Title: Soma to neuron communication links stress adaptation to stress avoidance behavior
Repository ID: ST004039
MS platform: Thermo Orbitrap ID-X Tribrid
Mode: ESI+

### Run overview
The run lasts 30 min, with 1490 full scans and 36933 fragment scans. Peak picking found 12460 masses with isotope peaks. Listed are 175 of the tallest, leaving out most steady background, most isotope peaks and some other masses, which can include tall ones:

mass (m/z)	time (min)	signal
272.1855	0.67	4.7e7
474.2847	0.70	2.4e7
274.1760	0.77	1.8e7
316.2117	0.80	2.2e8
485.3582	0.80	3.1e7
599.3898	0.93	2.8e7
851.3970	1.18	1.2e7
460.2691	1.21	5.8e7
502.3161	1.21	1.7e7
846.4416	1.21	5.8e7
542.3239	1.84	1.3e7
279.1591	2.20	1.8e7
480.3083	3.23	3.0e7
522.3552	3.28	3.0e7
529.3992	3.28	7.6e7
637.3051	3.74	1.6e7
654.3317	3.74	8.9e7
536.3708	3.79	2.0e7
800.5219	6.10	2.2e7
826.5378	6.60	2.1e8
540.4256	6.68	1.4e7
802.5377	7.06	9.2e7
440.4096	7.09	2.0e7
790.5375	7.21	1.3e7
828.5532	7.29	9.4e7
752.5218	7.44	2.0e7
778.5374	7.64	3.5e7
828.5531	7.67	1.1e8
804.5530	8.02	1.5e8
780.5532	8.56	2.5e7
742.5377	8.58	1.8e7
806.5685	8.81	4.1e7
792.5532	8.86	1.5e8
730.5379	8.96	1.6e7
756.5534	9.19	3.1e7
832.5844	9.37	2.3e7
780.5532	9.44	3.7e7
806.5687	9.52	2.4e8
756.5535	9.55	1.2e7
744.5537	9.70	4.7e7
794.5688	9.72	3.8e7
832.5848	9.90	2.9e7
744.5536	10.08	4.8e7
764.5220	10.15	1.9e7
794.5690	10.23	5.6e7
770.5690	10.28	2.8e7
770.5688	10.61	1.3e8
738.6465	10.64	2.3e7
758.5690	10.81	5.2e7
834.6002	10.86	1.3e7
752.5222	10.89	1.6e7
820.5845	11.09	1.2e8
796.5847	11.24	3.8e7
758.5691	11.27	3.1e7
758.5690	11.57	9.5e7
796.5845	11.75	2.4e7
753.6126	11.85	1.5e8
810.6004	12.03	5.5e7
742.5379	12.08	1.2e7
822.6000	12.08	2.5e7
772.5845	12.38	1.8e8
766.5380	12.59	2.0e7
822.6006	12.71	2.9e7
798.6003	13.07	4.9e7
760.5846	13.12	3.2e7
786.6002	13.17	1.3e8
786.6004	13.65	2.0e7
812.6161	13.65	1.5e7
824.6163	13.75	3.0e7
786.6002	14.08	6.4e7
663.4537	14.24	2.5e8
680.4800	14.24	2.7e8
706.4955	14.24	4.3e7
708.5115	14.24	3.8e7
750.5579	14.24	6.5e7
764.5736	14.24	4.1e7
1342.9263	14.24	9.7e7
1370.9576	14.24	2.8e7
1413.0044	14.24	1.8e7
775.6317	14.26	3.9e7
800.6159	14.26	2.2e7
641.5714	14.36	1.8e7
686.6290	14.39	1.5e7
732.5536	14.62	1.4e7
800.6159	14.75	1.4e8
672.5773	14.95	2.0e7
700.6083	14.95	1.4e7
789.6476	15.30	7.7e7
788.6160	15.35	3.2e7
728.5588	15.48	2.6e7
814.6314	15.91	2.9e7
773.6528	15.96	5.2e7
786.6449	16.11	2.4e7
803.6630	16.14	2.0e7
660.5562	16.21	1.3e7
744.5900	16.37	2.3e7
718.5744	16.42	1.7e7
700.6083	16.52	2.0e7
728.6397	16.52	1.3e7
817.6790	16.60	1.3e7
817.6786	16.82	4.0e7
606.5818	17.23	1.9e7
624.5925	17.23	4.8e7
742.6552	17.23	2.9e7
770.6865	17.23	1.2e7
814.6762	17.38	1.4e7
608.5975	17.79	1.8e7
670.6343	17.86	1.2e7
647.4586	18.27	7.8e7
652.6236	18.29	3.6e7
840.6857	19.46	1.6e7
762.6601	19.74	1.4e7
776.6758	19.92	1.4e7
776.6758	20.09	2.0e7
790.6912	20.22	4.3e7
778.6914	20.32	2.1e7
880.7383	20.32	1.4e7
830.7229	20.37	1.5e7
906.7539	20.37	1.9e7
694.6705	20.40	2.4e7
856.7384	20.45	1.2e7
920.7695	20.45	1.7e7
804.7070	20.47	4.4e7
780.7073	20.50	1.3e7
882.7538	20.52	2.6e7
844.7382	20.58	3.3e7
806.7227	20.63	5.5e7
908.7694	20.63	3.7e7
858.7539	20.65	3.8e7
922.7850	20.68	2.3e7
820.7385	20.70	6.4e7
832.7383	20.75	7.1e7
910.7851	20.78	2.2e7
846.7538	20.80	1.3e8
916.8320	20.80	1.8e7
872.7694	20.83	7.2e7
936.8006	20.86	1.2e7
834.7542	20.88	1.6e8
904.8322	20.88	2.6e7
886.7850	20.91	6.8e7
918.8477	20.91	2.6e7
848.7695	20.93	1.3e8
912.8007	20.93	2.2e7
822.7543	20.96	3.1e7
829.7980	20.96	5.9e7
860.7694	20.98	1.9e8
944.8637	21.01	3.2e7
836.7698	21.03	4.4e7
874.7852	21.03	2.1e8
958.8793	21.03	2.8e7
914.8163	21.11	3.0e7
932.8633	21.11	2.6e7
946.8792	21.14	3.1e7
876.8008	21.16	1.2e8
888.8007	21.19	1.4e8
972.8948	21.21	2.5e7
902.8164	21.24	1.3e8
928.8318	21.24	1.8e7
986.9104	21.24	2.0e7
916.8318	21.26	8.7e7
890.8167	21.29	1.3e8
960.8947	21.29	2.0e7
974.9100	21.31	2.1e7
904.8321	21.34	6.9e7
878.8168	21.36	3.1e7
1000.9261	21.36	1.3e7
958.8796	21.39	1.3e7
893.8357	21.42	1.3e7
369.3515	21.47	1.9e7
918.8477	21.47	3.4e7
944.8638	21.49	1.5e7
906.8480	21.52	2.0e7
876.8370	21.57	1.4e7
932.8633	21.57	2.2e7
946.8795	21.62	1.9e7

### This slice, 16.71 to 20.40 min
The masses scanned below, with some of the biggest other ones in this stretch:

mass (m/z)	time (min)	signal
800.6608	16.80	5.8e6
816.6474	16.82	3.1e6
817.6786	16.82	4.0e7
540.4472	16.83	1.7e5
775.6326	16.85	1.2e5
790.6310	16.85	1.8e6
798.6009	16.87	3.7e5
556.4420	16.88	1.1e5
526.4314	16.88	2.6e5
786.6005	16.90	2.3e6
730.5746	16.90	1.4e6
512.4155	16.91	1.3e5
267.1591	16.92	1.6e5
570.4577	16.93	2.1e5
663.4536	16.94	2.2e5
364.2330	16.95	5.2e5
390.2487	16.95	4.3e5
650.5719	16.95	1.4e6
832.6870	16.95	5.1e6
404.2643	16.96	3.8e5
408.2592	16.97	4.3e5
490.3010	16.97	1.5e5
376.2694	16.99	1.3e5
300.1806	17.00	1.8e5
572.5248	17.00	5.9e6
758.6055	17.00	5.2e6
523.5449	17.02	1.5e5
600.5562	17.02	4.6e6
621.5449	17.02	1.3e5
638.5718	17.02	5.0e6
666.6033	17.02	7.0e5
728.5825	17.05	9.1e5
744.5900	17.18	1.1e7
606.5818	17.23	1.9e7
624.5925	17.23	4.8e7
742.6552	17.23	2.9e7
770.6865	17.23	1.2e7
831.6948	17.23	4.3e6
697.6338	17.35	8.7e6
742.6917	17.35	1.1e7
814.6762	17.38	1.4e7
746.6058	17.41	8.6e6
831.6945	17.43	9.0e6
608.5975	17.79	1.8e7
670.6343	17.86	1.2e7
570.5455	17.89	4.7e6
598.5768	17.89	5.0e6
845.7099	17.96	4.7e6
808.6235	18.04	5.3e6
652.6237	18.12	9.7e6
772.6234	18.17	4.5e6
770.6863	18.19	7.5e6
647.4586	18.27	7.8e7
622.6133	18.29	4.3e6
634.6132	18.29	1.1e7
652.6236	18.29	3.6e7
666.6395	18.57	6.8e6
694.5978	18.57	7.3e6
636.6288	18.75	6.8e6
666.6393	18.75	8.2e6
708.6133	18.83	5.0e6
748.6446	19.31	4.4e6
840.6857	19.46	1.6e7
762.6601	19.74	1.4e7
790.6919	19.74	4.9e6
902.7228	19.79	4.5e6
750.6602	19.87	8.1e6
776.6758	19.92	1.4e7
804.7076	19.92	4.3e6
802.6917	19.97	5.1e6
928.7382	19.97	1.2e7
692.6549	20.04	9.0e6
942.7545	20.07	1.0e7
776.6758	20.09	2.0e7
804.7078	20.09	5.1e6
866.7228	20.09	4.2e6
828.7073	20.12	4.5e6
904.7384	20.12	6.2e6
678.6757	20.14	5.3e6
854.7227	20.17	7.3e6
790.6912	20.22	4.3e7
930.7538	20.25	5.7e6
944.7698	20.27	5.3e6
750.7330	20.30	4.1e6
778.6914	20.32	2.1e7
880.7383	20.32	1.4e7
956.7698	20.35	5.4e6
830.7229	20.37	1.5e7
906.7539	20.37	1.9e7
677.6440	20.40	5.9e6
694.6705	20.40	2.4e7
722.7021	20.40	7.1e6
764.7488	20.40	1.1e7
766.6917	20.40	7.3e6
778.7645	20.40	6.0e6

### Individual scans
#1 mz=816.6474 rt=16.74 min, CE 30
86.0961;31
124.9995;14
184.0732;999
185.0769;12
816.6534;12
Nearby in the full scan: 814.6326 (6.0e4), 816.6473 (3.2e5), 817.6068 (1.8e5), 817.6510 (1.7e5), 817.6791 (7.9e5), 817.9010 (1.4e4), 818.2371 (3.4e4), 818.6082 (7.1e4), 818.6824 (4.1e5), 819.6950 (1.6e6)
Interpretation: Ion C46H91NO8P+, likely [M+H]+ of C46H90NO8P; structure open. Estimated probability 1.00. Class: Glycerophospholipids.
Peak formulas, by exact mass:
  184.0732 = C5H15NO4P+
  816.6534 = C46H91NO8P+ precursor

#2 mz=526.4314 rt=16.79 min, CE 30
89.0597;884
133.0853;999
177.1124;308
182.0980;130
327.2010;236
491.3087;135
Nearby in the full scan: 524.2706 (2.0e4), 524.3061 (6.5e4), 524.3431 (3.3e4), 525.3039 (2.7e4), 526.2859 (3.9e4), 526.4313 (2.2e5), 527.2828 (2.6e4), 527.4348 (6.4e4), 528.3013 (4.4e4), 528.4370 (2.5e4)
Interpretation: Ion C27H60NO8+, likely [M+NH4]+ of C27H56O8; structure open. Estimated probability 0.97.
Ranked candidates for C27H56O8 [M+NH4]+:
  CCCCCCCCCCCCCOCCOCCOCCOCCOCCOCCOCCO 19%
  CCCCCCCCCCCC(C)OCCOCCOCCOCCOCCOCCOCCO (in silico) 10%
  other 71%
Peak formulas, by exact mass:
  327.2010 = C14H31O8+ (C13H29N lost)

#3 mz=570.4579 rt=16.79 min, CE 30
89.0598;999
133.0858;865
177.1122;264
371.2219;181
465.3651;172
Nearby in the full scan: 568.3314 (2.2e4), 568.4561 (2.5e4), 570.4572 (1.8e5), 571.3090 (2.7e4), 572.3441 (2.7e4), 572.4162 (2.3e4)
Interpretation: Ion C29H64NO9+, likely [M+NH4]+ of C29H60O9; structure open. Estimated probability 0.95. Class: Organooxygen compounds.
Ranked candidates for C29H60O9 [M+NH4]+:
  CCCCCCCCCCCC(C)OCCOCCOCCOCCOCCOCCOCCOCCO 26%
  CCCCCCCCCCCCCOCCOCCOCCOCCOCCOCCOCCOCCO 14%
  CCCCCCCCCCC(CC)OCCOCCOCCOCCOCCOCCOCCOCCO (in silico) 4%
  CCCCCCC(CCCCCC)OCCOCCOCCOCCOCCOCCOCCOCCO (in silico) 3%
  other 53%
Peak formulas, by exact mass:
  89.0598 = C4H9O2+
  133.0858 = C6H13O3+
  177.1122 = C8H17O4+

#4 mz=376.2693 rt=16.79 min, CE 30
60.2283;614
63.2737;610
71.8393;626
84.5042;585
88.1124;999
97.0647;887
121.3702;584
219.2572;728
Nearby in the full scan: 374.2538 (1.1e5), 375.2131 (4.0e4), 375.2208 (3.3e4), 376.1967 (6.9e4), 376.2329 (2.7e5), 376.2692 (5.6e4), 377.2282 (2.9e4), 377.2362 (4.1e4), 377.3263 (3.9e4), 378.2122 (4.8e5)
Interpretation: Tentative composition C19H38NO6+. Much of the strong signal is not assigned to this ion. The spectrum may be mixed.

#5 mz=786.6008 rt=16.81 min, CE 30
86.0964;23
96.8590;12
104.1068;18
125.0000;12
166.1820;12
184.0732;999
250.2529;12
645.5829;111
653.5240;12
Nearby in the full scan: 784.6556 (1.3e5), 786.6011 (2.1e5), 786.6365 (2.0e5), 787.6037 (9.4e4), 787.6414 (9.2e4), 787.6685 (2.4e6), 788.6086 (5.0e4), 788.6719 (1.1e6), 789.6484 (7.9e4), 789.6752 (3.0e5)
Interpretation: Composition C44H85NO8P+; not identified further. Estimated probability 1.00.
Peak formulas, by exact mass:
  184.0732 = C5H15NO4P+

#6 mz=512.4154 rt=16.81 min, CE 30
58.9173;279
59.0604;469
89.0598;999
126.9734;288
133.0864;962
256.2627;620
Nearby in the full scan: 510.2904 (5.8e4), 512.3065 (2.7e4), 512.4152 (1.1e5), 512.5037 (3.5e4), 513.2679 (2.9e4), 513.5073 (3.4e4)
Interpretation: Composition C26H58NO8+; not identified further. Estimated probability 0.96. Class: Organooxygen compounds.
Peak formulas, by exact mass:
  89.0598 = C4H9O2+
  133.0864 = C6H13O3+
  256.2627 = C16H34NO+

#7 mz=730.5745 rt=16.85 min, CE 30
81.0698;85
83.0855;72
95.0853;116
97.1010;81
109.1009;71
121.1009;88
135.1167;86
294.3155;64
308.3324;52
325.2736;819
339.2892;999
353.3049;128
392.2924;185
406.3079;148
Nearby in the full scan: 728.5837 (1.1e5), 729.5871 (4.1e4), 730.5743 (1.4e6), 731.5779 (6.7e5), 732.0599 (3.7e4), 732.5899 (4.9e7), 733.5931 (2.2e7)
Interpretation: Composition C41H81NO7P+; not identified further. Estimated probability 1.00. Class: Glycerophospholipids.
Peak formulas, by exact mass:
  81.0698 = C6H9+
  83.0855 = C6H11+
  95.0853 = C7H11+
  97.1010 = C7H13+
  109.1009 = C8H13+
  121.1009 = C9H13+
  135.1167 = C10H15+
  294.3155 = C20H40N+
  325.2736 = C20H37O3+
  339.2892 = C21H39O3+
  353.3049 = C22H41O3+
  392.2924 = C20H43NO4P+
  406.3079 = C21H45NO4P+

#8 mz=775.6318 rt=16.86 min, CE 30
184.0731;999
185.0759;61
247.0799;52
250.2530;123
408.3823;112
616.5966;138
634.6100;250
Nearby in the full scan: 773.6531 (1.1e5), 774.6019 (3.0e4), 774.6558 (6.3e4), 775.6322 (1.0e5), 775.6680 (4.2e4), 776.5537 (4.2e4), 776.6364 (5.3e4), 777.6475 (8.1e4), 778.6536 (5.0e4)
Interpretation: Composition C43H88N2O7P+; not identified further. Estimated probability 0.94. Class: Organic phosphoric acids and derivatives.
Peak formulas, by exact mass:
  184.0731 = C5H15NO4P+
  250.2530 = C17H32N+
  408.3823 = C26H50NO2+

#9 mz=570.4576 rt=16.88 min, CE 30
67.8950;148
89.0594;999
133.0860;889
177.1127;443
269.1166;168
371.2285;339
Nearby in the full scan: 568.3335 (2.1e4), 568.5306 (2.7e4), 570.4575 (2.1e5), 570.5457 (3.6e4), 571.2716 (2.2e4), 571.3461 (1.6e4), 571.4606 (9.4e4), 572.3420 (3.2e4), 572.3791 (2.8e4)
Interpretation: Ion C29H64NO9+, likely [M+NH4]+ of C29H60O9; structure open. Estimated probability 0.94. Class: Organooxygen compounds.
Ranked candidates for C29H60O9 [M+NH4]+:
  CCCCCCCCCCCC(C)OCCOCCOCCOCCOCCOCCOCCOCCO 26%
  CCCCCCCCCCCCCOCCOCCOCCOCCOCCOCCOCCOCCO 14%
  CCCCCCCCCCC(CC)OCCOCCOCCOCCOCCOCCOCCOCCO (in silico) 4%
  CCCCCCC(CCCCCC)OCCOCCOCCOCCOCCOCCOCCOCCO (in silico) 3%
  other 53%
Peak formulas, by exact mass:
  89.0594 = C4H9O2+
  133.0860 = C6H13O3+
  177.1127 = C8H17O4+

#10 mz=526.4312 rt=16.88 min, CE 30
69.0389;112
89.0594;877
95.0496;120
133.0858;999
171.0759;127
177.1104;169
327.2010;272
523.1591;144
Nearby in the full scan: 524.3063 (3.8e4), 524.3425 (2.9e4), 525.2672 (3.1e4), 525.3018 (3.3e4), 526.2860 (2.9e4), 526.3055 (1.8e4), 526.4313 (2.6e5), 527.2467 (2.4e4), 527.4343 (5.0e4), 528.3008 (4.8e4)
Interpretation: Ion C27H60NO8+, likely [M+NH4]+ of C27H56O8; structure open. Estimated probability 0.96. Class: Organooxygen compounds.
Ranked candidates for C27H56O8 [M+NH4]+:
  CCCCCCCCCCCCCOCCOCCOCCOCCOCCOCCOCCO 19%
  CCCCCCCCCCCC(C)OCCOCCOCCOCCOCCOCCOCCO (in silico) 10%
  other 71%
Peak formulas, by exact mass:
  95.0496 = C6H7O+
  327.2010 = C14H31O8+ (C13H29N lost)

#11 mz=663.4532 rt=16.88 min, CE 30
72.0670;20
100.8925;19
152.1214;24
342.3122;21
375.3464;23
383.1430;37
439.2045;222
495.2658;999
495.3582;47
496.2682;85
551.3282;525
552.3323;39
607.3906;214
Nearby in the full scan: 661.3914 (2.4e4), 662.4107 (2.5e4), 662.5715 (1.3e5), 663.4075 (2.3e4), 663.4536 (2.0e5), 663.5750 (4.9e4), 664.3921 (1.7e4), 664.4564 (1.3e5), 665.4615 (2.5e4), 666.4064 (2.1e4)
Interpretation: Putatively Tris(2,4-di-tert-butylphenyl)phosphate (C42H63O4P, [M+H]+): CC(C)(C)c1ccc(OP(=O)(Oc2ccc(C(C)(C)C)cc2C(C)(C)C)Oc2ccc(C(C)(C)C)cc2C(C)(C)C)c(C(C)(C)C)c1. Belongs to Organic acids and derivatives > Organic phosphoric acids and derivatives.
Peak formulas, by exact mass:
  495.2658 = C30H40O4P+ (C12H24 lost)
  551.3282 = C34H48O4P+ (C8H16 lost)
  607.3906 = C38H56O4P+ (C4H8 lost)

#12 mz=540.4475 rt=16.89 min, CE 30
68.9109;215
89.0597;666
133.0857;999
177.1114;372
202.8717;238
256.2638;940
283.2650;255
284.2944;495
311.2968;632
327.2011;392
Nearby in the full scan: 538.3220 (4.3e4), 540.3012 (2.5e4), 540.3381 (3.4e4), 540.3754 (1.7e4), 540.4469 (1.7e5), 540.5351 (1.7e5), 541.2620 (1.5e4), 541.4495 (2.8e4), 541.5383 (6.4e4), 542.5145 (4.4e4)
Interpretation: Composition C28H62NO8+; not identified further. Estimated probability 0.97. Class: Organooxygen compounds.
Peak formulas, by exact mass:
  256.2638 = C16H34NO+
  284.2944 = C18H38NO+
  327.2011 = C14H31O8+

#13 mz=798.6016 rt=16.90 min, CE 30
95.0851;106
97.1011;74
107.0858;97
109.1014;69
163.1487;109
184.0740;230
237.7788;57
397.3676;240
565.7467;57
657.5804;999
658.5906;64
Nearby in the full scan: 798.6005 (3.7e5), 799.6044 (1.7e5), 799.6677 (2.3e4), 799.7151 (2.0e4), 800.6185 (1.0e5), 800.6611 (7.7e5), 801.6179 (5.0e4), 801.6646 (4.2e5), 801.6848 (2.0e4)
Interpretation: Composition C45H85NO8P+; not identified further. Estimated probability 1.00. Class: Glycerophospholipids.
Peak formulas, by exact mass:
  95.0851 = C7H11+
  97.1011 = C7H13+
  107.0858 = C8H11+
  109.1014 = C8H13+
  163.1487 = C12H19+
  397.3676 = C25H49O3+
  657.5804 = C43H77O4+ (C2H8NO4P lost)
  658.5906 = C39H81NO4P+ (C6H4O4 lost)

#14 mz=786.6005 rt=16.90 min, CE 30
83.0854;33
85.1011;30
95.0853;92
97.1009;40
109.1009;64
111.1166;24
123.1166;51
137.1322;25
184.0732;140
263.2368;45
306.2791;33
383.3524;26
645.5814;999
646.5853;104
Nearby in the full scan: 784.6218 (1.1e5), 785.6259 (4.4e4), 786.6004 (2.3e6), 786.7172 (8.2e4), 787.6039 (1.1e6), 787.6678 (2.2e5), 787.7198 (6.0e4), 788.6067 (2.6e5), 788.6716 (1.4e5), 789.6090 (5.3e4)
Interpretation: Composition C44H85NO8P+; not identified further. Estimated probability 1.00. Class: Glycerophospholipids.
Peak formulas, by exact mass:
  95.0853 = C7H11+
  109.1009 = C8H13+
  123.1166 = C9H15+
  184.0732 = C5H15NO4P+
  263.2368 = C18H31O+
  645.5814 = C42H77O4+ (C2H8NO4P lost)

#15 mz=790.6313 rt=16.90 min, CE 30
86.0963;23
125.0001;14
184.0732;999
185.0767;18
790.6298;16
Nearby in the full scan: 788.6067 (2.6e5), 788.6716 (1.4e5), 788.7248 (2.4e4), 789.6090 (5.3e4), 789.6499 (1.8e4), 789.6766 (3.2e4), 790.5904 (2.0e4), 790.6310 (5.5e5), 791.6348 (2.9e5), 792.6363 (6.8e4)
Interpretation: Composition C44H89NO8P+; not identified further. Estimated probability 1.00. Class: Glycerophospholipids.
Peak formulas, by exact mass:
  184.0732 = C5H15NO4P+
  790.6298 = C44H89NO8P+ precursor

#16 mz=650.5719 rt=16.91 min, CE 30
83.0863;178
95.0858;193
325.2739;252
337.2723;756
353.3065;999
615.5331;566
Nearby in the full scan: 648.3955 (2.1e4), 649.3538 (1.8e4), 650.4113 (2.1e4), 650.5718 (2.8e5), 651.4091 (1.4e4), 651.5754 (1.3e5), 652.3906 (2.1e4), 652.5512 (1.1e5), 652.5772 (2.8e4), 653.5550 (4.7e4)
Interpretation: Composition C40H76NO5+; not identified further. Estimated probability 1.00. Class: Glycerolipids.
Peak formulas, by exact mass:
  83.0863 = C6H11+
  95.0858 = C7H11+
  325.2739 = C20H37O3+
  337.2723 = C21H37O3+
  353.3065 = C25H39N+•
  615.5331 = C40H71O4+ (H2O + NH3 lost)

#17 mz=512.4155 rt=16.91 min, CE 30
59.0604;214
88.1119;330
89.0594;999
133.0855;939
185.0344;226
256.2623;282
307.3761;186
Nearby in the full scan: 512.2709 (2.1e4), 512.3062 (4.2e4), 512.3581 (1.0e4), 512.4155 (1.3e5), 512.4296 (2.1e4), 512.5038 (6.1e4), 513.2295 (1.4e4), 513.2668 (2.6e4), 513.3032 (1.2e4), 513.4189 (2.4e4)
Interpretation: Composition C26H58NO8+; not identified further. Estimated probability 0.96. Class: Organooxygen compounds.
Peak formulas, by exact mass:
  89.0594 = C4H9O2+
  133.0855 = C6H13O3+
  256.2623 = C16H34NO+

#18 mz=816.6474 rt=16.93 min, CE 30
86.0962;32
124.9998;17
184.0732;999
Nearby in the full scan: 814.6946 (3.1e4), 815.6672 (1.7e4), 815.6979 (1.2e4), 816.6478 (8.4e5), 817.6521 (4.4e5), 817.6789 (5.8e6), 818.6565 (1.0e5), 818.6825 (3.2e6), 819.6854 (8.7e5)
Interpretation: Ion C46H91NO8P+, likely [M+H]+ of C46H90NO8P; structure open. Estimated probability 0.99. Class: Glycerophospholipids.
Peak formulas, by exact mass:
  184.0732 = C5H15NO4P+

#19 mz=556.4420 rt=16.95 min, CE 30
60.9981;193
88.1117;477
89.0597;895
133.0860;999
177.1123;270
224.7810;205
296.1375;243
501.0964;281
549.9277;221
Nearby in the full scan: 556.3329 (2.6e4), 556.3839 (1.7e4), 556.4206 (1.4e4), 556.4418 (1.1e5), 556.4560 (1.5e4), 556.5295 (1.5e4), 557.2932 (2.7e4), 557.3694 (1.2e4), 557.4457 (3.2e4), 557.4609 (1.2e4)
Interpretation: Composition C28H62NO9+; not identified further. Estimated probability 0.99. Class: Organooxygen compounds.
Peak formulas, by exact mass:
  89.0597 = C4H9O2+
  133.0860 = C6H13O3+
  177.1123 = C8H17O4+

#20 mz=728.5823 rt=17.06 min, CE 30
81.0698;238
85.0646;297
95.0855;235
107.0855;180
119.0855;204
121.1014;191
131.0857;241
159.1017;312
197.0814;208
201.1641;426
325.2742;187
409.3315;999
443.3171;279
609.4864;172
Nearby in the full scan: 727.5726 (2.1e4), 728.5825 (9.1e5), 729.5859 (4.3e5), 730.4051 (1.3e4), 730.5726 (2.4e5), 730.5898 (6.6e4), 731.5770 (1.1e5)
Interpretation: Tentative composition C45H78NO6+.
Peak formulas, by exact mass:
  81.0698 = C6H9+
  85.0646 = C5H9O+
  95.0855 = C7H11+
  107.0855 = C8H11+
  119.0855 = C9H11+
  121.1014 = C9H13+
  131.0857 = C10H11+
  159.1017 = C8H15O3+
  197.0814 = C10H13O4+
  201.1641 = C15H21+
  409.3315 = C25H45O4+
  609.4864 = C40H65O4+ (C5H13NO2 lost)

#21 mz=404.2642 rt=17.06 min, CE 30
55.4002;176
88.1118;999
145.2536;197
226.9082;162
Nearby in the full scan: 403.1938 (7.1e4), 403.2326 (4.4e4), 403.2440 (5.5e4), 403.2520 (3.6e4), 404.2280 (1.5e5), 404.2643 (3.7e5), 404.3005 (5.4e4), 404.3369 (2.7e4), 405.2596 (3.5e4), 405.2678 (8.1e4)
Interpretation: Tentative composition C20H38NO7+. A better scan would help confirm this. Estimated probability 0.81.
Peak formulas, by exact mass:
  88.1118 = C5H14N+

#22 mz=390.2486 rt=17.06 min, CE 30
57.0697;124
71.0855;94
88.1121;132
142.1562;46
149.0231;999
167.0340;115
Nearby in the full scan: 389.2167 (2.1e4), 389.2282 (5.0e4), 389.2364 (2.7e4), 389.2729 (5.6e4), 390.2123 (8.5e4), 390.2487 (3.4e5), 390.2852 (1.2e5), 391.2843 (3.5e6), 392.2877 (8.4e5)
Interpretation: Small ions: 88.1121 C5H14N+, 71.0855 C5H11+, 57.0697 C4H9+. No confident formula. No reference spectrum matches.

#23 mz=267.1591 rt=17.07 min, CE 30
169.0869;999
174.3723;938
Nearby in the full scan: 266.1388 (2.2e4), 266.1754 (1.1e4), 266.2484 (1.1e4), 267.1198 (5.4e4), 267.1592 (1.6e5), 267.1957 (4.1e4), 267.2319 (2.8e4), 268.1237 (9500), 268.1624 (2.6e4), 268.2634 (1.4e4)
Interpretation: Composition C15H23O4+; not identified further. A better scan would help confirm this.

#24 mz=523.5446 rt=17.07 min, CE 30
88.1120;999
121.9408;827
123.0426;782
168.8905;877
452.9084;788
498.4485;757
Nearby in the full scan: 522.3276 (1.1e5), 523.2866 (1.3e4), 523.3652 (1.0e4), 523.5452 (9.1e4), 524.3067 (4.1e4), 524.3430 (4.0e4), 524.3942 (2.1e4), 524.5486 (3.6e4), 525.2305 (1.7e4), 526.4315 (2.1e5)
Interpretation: Tentative composition C35H71O2+. A better scan would help confirm this. Much of the strong signal is not assigned to this ion. The spectrum may be mixed.

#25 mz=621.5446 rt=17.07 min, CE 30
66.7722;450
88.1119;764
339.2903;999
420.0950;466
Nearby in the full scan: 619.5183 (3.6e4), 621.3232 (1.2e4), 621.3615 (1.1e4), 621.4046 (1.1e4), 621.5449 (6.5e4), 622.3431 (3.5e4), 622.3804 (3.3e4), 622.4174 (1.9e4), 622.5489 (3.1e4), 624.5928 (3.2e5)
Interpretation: Tentative composition C39H73O5+. Much of the strong signal is not assigned to this ion. The spectrum may be mixed.

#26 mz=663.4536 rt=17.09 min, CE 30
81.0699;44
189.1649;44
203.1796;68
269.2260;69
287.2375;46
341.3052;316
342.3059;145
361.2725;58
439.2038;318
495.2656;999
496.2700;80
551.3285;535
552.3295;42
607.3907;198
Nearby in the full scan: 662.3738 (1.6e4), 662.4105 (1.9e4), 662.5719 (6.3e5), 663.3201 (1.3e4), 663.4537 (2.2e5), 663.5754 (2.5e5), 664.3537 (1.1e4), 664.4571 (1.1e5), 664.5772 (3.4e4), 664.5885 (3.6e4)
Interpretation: Likely Tris(2,4-di-tert-butylphenyl)phosphate, CC(C)(C)c1ccc(OP(=O)(Oc2ccc(C(C)(C)C)cc2C(C)(C)C)Oc2ccc(C(C)(C)C)cc2C(C)(C)C)c(C(C)(C)C)c1 (C42H63O4P, [M+H]+). Estimated probability 0.75. The spectrum may be mixed.
Ranked candidates for C42H63O4P [M+H]+:
  Tris(2,4-di-tert-butylphenyl)phosphate, CC(C)(C)c1ccc(OP(=O)(Oc2ccc(C(C)(C)C)cc2C(C)(C)C)Oc2ccc(C(C)(C)C)cc2C(C)(C)C)c(C(C)(C)C)c1 75%
  tris(3,5-ditert-butylphenyl) phosphate, CC(C)(C)c1cc(OP(=O)(Oc2cc(C(C)(C)C)cc(C(C)(C)C)c2)Oc2cc(C(C)(C)C)cc(C(C)(C)C)c2)cc(C(C)(C)C)c1 4%
  other 21%
Peak formulas, by exact mass:
  81.0699 = C6H9+
  203.1796 = C15H23+
  269.2260 = C20H29+
  287.2375 = C20H31O+
  439.2038 = C26H32O4P+
  495.2656 = C30H40O4P+ (C12H24 lost)
  551.3285 = C34H48O4P+ (C8H16 lost)
  607.3907 = C38H56O4P+ (C4H8 lost)

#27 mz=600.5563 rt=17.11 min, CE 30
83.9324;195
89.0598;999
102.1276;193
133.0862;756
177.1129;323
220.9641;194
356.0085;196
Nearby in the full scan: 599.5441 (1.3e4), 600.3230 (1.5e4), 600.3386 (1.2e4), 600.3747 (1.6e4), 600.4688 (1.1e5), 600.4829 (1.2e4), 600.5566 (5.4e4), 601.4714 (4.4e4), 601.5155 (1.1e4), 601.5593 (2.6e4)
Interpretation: Tentative composition C36H74NO5+. Estimated probability 0.63. The spectrum may be mixed.

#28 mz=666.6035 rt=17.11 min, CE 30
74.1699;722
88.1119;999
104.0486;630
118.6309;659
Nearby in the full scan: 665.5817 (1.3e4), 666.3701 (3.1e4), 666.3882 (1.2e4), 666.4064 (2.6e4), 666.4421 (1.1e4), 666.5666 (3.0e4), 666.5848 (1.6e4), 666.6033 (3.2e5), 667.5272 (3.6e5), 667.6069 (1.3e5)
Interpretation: Tentative composition C41H80NO5+. A better scan would help confirm this. Estimated probability 0.80.
Peak formulas, by exact mass:
  88.1119 = C5H14N+
  104.0486 = C7H6N+

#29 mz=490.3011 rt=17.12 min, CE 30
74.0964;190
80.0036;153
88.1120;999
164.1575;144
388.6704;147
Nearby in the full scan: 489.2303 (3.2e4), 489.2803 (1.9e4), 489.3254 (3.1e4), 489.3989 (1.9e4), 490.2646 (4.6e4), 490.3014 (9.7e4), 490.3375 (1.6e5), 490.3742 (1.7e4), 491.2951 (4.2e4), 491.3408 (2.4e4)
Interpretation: Small ions: 88.1120 C5H14N+, 74.0964 C4H12N+. Formula candidates: C24H44NO9+, score 0.36. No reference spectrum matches. The spectrum may be mixed.

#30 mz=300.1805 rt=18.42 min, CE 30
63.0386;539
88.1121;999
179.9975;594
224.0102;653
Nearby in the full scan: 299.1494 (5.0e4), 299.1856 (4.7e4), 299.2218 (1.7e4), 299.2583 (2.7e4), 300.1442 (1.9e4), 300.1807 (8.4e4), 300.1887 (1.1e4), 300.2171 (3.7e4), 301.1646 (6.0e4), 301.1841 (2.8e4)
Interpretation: Tentative composition C15H26NO5+. Much of the strong signal is not assigned to this ion.

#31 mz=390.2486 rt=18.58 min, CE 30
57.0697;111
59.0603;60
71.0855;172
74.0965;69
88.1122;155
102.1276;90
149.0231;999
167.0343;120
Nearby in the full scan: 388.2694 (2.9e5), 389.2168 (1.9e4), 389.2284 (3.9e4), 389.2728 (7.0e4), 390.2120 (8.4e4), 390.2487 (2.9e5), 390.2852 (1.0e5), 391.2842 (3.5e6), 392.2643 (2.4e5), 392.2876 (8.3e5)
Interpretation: Tentative composition C19H36NO7+. Another ion of the same compound would help confirm this. Estimated probability 0.83.
Peak formulas, by exact mass:
  57.0697 = C4H9+
  71.0855 = C5H11+
  74.0965 = C4H12N+
  88.1122 = C5H14N+
  102.1276 = C6H16N+
  149.0231 = C8H5O3+
  167.0343 = C8H7O4+

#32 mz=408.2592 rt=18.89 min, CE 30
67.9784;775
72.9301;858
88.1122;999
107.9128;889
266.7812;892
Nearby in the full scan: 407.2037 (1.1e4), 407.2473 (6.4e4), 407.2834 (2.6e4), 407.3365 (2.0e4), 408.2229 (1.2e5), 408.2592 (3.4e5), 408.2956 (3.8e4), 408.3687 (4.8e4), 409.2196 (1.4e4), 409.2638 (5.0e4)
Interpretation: Tentative composition C19H38NO8+. A better scan would help confirm this. Much of the strong signal is not assigned to this ion.

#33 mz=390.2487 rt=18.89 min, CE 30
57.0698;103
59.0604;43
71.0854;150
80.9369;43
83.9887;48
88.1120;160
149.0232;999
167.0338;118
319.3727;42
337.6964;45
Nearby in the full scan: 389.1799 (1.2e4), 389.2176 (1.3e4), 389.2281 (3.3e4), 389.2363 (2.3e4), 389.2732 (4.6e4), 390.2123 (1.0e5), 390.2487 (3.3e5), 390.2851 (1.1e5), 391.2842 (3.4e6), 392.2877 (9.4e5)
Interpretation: Tentative composition C19H36NO7+. Another ion of the same compound would help confirm this. Estimated probability 0.68.
Peak formulas, by exact mass:
  57.0698 = C4H9+
  71.0854 = C5H11+
  88.1120 = C5H14N+
  149.0232 = C8H5O3+
  167.0338 = C8H7O4+

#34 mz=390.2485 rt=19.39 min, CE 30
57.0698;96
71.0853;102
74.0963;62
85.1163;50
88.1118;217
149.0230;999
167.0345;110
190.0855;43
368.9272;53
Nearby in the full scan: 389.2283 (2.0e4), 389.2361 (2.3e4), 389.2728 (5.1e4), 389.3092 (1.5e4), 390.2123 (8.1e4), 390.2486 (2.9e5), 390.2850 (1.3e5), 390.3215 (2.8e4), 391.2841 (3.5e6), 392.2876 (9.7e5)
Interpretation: Small ions: 88.1118 C5H14N+, 74.0963 C4H12N+, 71.0853 C5H11+, 57.0698 C4H9+. No confident formula. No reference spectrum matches.

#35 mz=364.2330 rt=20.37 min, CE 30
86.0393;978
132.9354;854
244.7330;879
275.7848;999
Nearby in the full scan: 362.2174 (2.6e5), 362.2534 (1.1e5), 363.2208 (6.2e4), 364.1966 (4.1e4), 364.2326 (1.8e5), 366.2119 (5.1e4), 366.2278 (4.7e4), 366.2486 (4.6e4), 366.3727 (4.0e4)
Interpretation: Tentative composition C17H34NO7+. Another ion of the same compound would help confirm this. Much of the strong signal is not assigned to this ion.

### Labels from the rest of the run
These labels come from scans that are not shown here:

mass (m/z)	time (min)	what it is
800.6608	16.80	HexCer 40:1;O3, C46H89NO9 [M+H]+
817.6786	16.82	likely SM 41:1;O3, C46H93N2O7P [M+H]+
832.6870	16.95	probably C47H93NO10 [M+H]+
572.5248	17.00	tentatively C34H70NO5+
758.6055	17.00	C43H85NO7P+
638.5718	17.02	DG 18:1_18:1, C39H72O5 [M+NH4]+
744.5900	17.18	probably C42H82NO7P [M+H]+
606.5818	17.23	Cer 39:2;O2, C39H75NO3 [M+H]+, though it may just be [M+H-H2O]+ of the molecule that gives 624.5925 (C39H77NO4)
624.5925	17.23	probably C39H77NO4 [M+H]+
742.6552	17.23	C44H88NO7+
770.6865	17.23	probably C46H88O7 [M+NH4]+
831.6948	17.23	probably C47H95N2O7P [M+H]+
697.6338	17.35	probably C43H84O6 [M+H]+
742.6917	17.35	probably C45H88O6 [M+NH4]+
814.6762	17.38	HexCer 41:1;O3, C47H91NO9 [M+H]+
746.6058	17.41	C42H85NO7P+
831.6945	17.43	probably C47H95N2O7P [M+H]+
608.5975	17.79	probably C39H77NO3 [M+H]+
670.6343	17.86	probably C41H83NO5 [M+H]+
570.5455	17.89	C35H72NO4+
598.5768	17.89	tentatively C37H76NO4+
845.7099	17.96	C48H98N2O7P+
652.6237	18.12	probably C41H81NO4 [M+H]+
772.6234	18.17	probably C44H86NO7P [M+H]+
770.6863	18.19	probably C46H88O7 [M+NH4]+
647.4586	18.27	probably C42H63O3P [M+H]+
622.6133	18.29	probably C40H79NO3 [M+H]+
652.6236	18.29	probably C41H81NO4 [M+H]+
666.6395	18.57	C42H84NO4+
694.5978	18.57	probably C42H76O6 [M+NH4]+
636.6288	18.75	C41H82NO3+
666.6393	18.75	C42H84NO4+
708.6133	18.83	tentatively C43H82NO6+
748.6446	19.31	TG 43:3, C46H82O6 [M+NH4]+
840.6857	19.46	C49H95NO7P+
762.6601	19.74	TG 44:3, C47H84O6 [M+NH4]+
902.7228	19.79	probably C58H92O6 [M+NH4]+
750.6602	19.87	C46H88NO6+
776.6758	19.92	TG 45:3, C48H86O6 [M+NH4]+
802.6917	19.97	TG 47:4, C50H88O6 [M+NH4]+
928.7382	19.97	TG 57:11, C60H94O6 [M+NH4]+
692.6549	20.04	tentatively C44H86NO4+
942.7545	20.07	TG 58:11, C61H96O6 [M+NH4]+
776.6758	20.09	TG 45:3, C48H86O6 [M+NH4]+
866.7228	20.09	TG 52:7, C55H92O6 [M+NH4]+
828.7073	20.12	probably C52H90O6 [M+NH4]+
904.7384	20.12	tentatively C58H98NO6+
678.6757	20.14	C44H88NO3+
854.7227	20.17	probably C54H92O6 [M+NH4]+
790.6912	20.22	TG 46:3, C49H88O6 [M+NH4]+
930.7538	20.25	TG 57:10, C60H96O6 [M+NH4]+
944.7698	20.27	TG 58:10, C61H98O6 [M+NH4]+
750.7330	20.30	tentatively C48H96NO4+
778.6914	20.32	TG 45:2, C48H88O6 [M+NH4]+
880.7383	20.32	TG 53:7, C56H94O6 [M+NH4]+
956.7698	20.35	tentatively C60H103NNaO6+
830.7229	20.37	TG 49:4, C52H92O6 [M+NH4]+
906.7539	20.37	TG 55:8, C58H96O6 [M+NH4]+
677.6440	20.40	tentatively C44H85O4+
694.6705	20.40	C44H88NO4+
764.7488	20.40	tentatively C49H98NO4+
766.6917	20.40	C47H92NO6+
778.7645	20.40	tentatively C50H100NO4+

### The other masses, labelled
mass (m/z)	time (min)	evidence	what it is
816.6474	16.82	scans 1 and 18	probably C46H90NO8P [M+H]+
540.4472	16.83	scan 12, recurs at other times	C28H62NO8+ (perhaps background, or a peak's tail)
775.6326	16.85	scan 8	C43H88N2O7P+
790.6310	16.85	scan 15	C44H89NO8P+
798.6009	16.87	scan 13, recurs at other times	C45H85NO8P+ (perhaps background, or a peak's tail)
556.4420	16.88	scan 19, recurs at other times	C28H62NO9+ (perhaps background, or a peak's tail)
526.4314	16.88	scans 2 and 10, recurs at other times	probably C27H56O8 [M+NH4]+ (perhaps background, or a peak's tail)
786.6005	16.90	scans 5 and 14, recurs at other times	C44H85NO8P+ (perhaps background, or a peak's tail)
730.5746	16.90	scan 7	C41H81NO7P+
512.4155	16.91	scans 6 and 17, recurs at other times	C26H58NO8+ (perhaps background, or a peak's tail)
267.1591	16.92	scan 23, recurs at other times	probably C15H23O4+ (perhaps background, or a peak's tail)
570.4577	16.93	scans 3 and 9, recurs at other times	probably C29H60O9 [M+NH4]+ (perhaps background, or a peak's tail)
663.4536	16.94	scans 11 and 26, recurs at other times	putatively Tris(2,4-di-tert-butylphenyl)phosphate, C42H63O4P [M+H]+, usually a lab contaminant (perhaps background, or a peak's tail)
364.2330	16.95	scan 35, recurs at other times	tentatively C17H34NO7+ (the spectrum may be mixed) (perhaps background, or a peak's tail)
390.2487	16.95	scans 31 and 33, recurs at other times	tentatively C19H36NO7+ (perhaps background, or a peak's tail)
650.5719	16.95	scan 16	C40H76NO5+
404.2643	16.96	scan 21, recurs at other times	tentatively C20H38NO7+ (perhaps background, or a peak's tail)
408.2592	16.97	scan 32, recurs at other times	tentatively C19H38NO8+ (the spectrum may be mixed) (perhaps background, or a peak's tail)
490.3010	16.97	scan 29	not assigned
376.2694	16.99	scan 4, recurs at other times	tentatively C19H38NO6+ (the spectrum may be mixed) (perhaps background, or a peak's tail)
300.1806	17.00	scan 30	tentatively C15H26NO5+ (the spectrum may be mixed)
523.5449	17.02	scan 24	tentatively C35H71O2+ (the spectrum may be mixed)
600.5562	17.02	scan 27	tentatively C36H74NO5+ (the spectrum may be mixed)
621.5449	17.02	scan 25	tentatively C39H73O5+ (the spectrum may be mixed)
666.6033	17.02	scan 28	tentatively C41H80NO5+
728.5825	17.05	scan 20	tentatively C45H78NO6+
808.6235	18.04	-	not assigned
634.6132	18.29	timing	probably [M+H-H2O]+ of the molecule that gives 652.6236 (C41H81NO4)
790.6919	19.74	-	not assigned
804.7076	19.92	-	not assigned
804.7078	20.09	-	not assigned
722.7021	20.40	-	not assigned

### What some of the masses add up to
- At 18.29 min, 2 masses probably come from one molecule, C41H81NO4: 652.6236 [M+H]+ and 634.6132 [M+H-H2O]+.